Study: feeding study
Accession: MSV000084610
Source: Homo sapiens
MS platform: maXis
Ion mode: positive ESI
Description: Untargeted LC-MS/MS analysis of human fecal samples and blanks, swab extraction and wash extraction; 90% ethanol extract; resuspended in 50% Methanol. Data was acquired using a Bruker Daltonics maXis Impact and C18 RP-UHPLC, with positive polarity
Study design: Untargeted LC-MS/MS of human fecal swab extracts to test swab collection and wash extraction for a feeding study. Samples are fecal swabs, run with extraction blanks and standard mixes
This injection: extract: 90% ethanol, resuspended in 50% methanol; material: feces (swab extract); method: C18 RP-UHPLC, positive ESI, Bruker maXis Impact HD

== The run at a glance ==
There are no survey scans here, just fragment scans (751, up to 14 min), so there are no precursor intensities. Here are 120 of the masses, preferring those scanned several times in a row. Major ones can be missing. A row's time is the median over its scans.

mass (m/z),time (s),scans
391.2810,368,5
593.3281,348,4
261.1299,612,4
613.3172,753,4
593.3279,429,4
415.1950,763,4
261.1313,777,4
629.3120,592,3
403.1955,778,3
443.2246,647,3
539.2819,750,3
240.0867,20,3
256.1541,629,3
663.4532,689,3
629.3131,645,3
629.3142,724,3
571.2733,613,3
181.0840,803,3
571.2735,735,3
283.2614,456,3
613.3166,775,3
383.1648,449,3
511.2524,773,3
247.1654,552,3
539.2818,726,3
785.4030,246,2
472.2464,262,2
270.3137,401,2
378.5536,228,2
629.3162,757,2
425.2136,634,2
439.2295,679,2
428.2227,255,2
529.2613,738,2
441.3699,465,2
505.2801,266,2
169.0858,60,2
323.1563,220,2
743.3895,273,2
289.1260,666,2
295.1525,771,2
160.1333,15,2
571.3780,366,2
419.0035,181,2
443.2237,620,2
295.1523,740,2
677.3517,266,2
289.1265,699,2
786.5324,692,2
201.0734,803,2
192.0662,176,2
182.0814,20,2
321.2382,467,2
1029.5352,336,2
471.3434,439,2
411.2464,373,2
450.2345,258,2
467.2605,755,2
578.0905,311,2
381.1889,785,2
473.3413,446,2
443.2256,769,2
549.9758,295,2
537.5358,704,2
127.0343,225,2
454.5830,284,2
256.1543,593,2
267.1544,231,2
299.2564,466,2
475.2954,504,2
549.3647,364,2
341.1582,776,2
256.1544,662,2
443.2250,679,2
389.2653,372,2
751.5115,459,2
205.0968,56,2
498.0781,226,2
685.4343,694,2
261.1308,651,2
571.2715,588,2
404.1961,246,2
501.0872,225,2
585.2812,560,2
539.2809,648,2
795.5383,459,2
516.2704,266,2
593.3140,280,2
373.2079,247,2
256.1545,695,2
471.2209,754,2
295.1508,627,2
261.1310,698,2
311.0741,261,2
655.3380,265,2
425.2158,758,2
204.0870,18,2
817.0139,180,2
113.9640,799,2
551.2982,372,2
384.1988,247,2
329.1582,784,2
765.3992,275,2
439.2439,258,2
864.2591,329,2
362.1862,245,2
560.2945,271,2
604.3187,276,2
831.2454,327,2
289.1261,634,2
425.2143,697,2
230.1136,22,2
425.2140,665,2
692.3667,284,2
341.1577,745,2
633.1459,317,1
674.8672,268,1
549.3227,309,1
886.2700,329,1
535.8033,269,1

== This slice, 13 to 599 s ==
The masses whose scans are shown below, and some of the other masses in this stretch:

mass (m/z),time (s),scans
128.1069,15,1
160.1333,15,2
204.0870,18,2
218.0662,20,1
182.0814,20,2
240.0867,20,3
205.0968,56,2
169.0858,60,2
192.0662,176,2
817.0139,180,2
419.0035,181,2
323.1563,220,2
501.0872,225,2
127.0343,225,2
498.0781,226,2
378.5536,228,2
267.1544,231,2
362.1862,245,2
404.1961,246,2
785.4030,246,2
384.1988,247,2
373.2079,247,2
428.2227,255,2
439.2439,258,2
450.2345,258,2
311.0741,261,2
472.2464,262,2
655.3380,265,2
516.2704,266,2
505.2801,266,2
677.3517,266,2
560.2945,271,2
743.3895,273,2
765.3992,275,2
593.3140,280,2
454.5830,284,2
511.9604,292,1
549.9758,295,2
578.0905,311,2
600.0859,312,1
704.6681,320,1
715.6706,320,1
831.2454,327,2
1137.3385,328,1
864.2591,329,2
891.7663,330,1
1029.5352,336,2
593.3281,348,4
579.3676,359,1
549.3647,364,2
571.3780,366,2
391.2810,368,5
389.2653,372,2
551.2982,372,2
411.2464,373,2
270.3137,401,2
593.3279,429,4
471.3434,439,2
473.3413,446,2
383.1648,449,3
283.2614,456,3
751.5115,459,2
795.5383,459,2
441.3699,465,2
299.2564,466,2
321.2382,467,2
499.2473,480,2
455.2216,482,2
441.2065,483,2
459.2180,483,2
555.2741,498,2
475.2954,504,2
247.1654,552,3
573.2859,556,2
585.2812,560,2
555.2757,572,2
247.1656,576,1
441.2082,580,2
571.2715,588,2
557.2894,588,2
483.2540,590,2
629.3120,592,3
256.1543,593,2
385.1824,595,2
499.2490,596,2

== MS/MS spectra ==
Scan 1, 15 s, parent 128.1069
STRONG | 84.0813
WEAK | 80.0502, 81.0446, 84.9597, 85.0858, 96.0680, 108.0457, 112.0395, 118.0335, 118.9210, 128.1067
The ion is C7H14NO+. A better scan would help confirm this.

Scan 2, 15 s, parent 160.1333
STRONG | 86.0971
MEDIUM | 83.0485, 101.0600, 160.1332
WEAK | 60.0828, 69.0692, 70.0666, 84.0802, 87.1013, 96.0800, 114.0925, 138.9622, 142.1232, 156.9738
Mass differences fit C3H9N to 101.0600. By mass alone: 101.0600 C5H9O2+, 84.0802 C5H10N+.

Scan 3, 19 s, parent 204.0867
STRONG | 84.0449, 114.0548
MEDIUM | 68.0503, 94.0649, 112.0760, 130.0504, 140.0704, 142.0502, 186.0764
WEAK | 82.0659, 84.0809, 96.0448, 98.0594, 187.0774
Ion formula probably C8H14NO5+. A better scan would help confirm this.

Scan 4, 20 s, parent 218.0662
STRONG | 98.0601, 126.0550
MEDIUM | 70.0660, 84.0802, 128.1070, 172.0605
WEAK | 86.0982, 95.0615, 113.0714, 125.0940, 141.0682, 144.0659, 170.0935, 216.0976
Mass differences fit CH2O2 to 172.0605. By mass alone: 126.0550 C6H8NO2+, 98.0601 C5H8NO+, 84.0802 C5H10N+.

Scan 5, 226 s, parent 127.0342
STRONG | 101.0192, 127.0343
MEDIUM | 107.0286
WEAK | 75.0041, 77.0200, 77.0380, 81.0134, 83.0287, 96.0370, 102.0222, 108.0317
Ion formula probably C7H5F2+.
Annotated peaks: 127.0343 C7H5F2+ precursor; 107.0286 C7H4F+; 101.0192 C5H3F2+; 83.0287 C5H4F+; 81.0134 C5H2F+; 77.0380 C6H5+; 77.0200 C3H3F2+; 75.0041 C3HF2+

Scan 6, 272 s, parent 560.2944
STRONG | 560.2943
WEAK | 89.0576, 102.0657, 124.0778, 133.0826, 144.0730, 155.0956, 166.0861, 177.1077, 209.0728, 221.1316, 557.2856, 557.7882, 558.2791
By mass alone: 166.0861 C9H12NO2+.

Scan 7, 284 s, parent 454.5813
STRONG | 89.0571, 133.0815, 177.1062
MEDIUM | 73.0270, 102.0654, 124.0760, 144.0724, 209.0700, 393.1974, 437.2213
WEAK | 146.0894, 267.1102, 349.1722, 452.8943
By mass alone: 124.0760 C7H10NO+, 73.0270 C3H5O2+.

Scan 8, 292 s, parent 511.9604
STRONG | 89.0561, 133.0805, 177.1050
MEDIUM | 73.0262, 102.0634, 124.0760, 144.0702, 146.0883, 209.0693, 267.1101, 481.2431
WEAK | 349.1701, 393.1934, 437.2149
By mass alone: 124.0760 C7H10NO+.

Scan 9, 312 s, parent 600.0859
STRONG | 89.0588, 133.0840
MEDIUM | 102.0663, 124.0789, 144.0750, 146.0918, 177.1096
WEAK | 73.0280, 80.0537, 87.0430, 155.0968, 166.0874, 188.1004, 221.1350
By mass alone: 144.0750 C5H10N3O2+, 89.0588 C4H9O2+, 87.0430 C4H7O2+, 73.0280 C3H5O2+.

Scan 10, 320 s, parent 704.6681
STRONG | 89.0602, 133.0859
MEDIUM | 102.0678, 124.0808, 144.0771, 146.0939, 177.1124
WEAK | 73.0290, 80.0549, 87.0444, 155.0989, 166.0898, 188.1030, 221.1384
By mass alone: 133.0859 C6H13O3+, 89.0602 C4H9O2+, 87.0444 C4H7O2+, 73.0290 C3H5O2+.

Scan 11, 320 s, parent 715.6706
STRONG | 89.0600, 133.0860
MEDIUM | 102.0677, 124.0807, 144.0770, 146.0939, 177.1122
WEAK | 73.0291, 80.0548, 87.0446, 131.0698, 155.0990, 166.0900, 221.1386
By mass alone: 133.0860 C6H13O3+, 131.0698 C6H11O3+, 89.0600 C4H9O2+, 87.0446 C4H7O2+.

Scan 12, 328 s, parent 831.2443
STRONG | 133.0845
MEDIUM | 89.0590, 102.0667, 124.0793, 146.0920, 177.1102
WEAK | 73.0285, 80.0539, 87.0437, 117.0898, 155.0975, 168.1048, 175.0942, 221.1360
By mass alone: 89.0590 C4H9O2+, 87.0437 C4H7O2+, 73.0285 C3H5O2+.

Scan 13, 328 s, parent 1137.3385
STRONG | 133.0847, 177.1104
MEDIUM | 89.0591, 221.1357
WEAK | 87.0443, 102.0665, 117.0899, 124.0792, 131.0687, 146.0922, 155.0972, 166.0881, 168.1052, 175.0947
By mass alone: 89.0591 C4H9O2+, 87.0443 C4H7O2+.

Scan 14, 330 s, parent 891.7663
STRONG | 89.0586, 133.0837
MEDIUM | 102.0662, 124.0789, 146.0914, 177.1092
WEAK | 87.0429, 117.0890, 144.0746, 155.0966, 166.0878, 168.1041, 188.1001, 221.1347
By mass alone: 89.0586 C4H9O2+, 87.0429 C4H7O2+.

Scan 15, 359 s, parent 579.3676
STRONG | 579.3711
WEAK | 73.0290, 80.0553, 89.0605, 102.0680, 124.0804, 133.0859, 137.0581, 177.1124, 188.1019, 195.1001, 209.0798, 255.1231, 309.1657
By mass alone: 133.0859 C6H13O3+, 73.0290 C3H5O2+.

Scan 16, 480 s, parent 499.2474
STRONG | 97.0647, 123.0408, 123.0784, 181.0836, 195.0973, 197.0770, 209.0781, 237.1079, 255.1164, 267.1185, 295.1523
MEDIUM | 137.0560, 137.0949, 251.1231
By mass alone: 97.0647 C6H9O+.

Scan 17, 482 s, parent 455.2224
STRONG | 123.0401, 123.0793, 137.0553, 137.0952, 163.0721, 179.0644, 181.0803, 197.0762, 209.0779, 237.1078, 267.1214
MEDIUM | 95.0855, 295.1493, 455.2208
Likely formula C21H36O9 ([M+Na]+, ion C21H36NaO9+). A better scan would help confirm this.
Annotated peaks: 455.2208 C21H36NaO9+ precursor; 295.1493 C14H24NaO5+; 267.1214 C14H19O5+; 237.1078 C11H18NaO4+; 209.0779 C9H14NaO4+; 197.0762 C8H14NaO4+; 163.0721 C8H12NaO2+; 137.0952 C9H13O+; 123.0793 C8H11O+; 95.0855 C7H11+

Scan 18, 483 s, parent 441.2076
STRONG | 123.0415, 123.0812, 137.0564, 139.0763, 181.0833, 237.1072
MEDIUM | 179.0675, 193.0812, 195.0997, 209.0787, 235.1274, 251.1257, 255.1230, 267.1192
Likely formula C20H34O9 ([M+Na]+, ion C20H34NaO9+). A better scan would help confirm this.
Annotated peaks: 267.1192 C12H20NaO5+; 251.1257 C14H19O4+; 237.1072 C11H18NaO4+; 209.0787 C11H13O4+; 195.0997 C11H15O3+; 193.0812 C9H14NaO3+; 181.0833 C8H14NaO3+; 179.0675 C8H12NaO3+; 137.0564 C6H10NaO2+

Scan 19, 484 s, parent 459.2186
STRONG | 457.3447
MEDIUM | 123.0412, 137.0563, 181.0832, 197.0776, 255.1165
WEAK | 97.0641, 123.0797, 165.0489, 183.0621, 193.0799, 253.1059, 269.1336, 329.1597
Ion formula probably C20H36NaO10+. Another ion of the same compound would help confirm this.

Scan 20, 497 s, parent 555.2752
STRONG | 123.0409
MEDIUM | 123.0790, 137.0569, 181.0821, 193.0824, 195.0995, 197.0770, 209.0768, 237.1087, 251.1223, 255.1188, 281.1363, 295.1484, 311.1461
Tentative formulas, best first: C26H44NaO11+ 0.09.

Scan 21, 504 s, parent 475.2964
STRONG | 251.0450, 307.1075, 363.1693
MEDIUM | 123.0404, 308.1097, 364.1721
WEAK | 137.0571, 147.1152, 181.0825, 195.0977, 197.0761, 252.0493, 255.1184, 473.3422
Likely formula C28H43O4P ([M+H]+, ion C28H44O4P+).
Annotated peaks: 363.1693 C20H28O4P+; 307.1075 C16H20O4P+; 251.0450 C12H12O4P+; 147.1152 C11H15+
Chance of each structure for C28H43O4P [M+H]+: 0.44 bis(2,4-ditert-butylphenyl) hydrogen phosphate, CC(C)(C)c1ccc(OP(=O)(O)Oc2ccc(C(C)(C)C)cc2C(C)(C)C)c(C(C)(C)C)c1; 0.07 bis(2,6-ditert-butylphenyl) hydrogen phosphate, CC(C)(C)c1cccc(C(C)(C)C)c1OP(=O)(O)Oc1c(C(C)(C)C)cccc1C(C)(C)C; 0.04 bis(4-tert-butylphenyl) 2-ethylhexyl phosphate, CCCCC(CC)COP(=O)(Oc1ccc(C(C)(C)C)cc1)Oc1ccc(C(C)(C)C)cc1; 0.03 CC(C)(C)CC(C)(C)c1ccc(OP(=O)(O)Oc2ccc(C(C)(C)CC(C)(C)C)cc2)cc1; 0.42 other

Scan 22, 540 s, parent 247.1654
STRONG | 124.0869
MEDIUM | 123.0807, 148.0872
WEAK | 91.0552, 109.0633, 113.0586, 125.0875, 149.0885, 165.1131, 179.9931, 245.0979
Ion formula probably C12H19N6+. A better scan would help confirm this.
Annotated peaks: 165.1131 C8H13N4+; 124.0869 C6H10N3+

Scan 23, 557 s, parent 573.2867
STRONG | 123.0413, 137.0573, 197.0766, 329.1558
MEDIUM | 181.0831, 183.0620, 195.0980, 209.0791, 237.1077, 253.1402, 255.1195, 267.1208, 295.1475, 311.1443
Unknown.

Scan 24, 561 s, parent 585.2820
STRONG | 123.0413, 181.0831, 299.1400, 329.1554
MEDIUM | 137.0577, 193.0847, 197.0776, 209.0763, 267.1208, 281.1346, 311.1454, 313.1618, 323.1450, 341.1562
Unknown.

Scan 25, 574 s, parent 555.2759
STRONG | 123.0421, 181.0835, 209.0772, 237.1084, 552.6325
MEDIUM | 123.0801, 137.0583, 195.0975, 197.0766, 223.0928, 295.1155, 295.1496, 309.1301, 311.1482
By mass alone: 123.0801 C8H11O+.

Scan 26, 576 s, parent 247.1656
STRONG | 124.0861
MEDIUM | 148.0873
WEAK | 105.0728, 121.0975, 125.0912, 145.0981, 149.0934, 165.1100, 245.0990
Ion formula probably C12H19N6+. A better scan would help confirm this.
Annotated peaks: 124.0861 C6H10N3+

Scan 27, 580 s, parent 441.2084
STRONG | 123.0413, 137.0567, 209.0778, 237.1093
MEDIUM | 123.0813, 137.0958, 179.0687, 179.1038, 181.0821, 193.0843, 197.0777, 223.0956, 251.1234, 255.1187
Ion formula probably C20H34NaO9+. A better scan would help confirm this.
Annotated peaks: 255.1187 C11H20NaO5+; 251.1234 C12H20NaO4+; 223.0956 C12H15O4+; 209.0778 C9H14NaO4+; 197.0777 C8H14NaO4+; 193.0843 C11H13O3+; 181.0821 C8H14NaO3+; 179.1038 C9H16NaO2+; 179.0687 C10H11O3+; 137.0958 C9H13O+; 137.0567 C6H10NaO2+

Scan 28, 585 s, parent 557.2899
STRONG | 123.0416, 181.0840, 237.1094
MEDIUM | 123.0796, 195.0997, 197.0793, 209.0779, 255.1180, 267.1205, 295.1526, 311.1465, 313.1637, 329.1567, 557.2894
Tentative formulas, best first: C26H46NaO11+ 0.16.

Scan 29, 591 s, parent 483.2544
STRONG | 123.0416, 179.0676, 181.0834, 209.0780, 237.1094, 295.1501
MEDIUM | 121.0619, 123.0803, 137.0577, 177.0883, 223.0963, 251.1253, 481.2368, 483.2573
By mass alone: 123.0803 C8H11O+.

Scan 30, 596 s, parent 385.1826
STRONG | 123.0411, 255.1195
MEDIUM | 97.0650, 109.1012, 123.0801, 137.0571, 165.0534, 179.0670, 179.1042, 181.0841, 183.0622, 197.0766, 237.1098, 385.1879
By mass alone: 123.0801 C8H11O+, 109.1012 C8H13+, 97.0650 C6H9O+.

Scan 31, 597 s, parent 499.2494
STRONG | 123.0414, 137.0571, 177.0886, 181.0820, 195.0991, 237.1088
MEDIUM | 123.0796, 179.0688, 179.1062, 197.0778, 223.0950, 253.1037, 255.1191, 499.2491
Tentative formulas, best first: C23H40NaO10+ 0.09.

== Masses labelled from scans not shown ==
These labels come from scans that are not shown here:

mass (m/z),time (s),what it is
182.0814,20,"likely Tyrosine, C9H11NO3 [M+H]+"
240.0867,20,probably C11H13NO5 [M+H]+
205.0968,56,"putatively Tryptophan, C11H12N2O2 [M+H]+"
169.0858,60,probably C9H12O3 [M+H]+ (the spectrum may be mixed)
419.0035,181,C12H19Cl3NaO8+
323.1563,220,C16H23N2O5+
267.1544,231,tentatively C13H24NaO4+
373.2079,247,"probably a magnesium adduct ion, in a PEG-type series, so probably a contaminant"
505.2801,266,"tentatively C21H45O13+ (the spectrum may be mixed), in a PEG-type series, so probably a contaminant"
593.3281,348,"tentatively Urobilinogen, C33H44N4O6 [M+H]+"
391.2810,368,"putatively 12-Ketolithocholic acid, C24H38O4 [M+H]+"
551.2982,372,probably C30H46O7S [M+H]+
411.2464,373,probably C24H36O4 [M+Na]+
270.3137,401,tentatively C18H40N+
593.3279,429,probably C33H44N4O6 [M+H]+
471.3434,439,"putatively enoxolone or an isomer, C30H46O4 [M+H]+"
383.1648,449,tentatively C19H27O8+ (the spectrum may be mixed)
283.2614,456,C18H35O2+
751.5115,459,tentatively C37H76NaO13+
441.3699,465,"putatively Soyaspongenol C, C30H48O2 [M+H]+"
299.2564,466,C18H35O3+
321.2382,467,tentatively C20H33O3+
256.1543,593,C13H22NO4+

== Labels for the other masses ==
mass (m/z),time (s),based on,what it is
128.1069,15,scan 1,probably C7H14NO+
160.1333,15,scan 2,not assigned
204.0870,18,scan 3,tentatively C8H14NO5+
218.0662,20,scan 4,not assigned
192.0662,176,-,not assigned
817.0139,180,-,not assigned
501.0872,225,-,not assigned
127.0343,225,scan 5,tentatively C7H5F2+
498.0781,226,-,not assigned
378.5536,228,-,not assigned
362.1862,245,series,"probably an ethoxylated polymer, one of a series 44.026 Da apart in neutral mass"
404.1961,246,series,"probably an ethoxylated polymer, one of a series 44.026 Da apart in neutral mass"
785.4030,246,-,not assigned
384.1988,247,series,"probably an ethoxylated polymer, one of a series 44.026 Da apart in neutral mass"
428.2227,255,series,"probably an ethoxylated polymer, one of a series 44.026 Da apart in neutral mass"
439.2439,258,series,"probably an ethoxylated polymer, one of a series 44.026 Da apart in neutral mass"
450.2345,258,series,"probably an ethoxylated polymer, one of a series 44.026 Da apart in neutral mass"
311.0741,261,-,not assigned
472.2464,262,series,"probably an ethoxylated polymer, one of a series 44.026 Da apart in neutral mass"
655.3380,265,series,"probably an ethoxylated polymer, one of a series 44.026 Da apart in neutral mass"
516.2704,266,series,"probably an ethoxylated polymer, one of a series 44.026 Da apart in neutral mass"
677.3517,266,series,"probably an ethoxylated polymer, one of a series 44.026 Da apart in neutral mass"
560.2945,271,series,"probably an ethoxylated polymer, one of a series 44.026 Da apart in neutral mass"
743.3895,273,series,"probably an ethoxylated polymer, one of a series 44.026 Da apart in neutral mass"
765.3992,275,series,"probably an ethoxylated polymer, one of a series 44.026 Da apart in neutral mass"
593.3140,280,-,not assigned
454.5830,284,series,"probably an ethoxylated polymer, one of a series 44.026 Da apart in neutral mass"
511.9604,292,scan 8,not assigned
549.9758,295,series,"probably an ethoxylated polymer, one of a series 44.026 Da apart in neutral mass"
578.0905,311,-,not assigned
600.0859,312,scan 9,not assigned
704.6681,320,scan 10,not assigned
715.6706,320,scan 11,not assigned
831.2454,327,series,"probably an ethoxylated polymer, one of a series 44.026 Da apart in neutral mass"
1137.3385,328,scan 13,not assigned
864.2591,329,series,"probably an ethoxylated polymer, one of a series 44.026 Da apart in neutral mass"
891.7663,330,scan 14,not assigned
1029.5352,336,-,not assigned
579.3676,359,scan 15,not assigned
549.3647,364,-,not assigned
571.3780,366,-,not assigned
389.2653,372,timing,probably [M+H]+ of the molecule that gives 411.2464 (C24H36O4)
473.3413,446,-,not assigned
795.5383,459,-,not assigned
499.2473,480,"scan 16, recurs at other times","not assigned (perhaps background, or a peak's tail)"
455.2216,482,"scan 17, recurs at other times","probably C21H36O9 [M+Na]+ (perhaps background, or a peak's tail)"
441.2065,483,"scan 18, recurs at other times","probably C20H34O9 [M+Na]+ (perhaps background, or a peak's tail)"
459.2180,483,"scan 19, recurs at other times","tentatively C20H36NaO10+ (perhaps background, or a peak's tail)"
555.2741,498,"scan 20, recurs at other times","not assigned (perhaps background, or a peak's tail)"
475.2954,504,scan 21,probably C28H43O4P [M+H]+
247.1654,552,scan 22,tentatively C12H19N6+
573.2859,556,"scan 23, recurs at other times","not assigned (perhaps background, or a peak's tail)"
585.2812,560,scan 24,not assigned
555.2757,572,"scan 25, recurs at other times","not assigned (perhaps background, or a peak's tail)"
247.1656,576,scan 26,tentatively C12H19N6+
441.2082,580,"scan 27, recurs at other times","tentatively C20H34NaO9+ (perhaps background, or a peak's tail)"
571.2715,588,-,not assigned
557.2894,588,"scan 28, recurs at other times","not assigned (perhaps background, or a peak's tail)"
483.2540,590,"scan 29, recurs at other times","not assigned (perhaps background, or a peak's tail)"
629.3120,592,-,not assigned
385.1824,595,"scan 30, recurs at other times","not assigned (perhaps background, or a peak's tail)"
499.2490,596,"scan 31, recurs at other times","not assigned (perhaps background, or a peak's tail)"

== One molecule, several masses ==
- At 373 s, 2 masses probably come from one molecule, C24H36O4: 411.2464 [M+Na]+ and 389.2653 [M+H]+.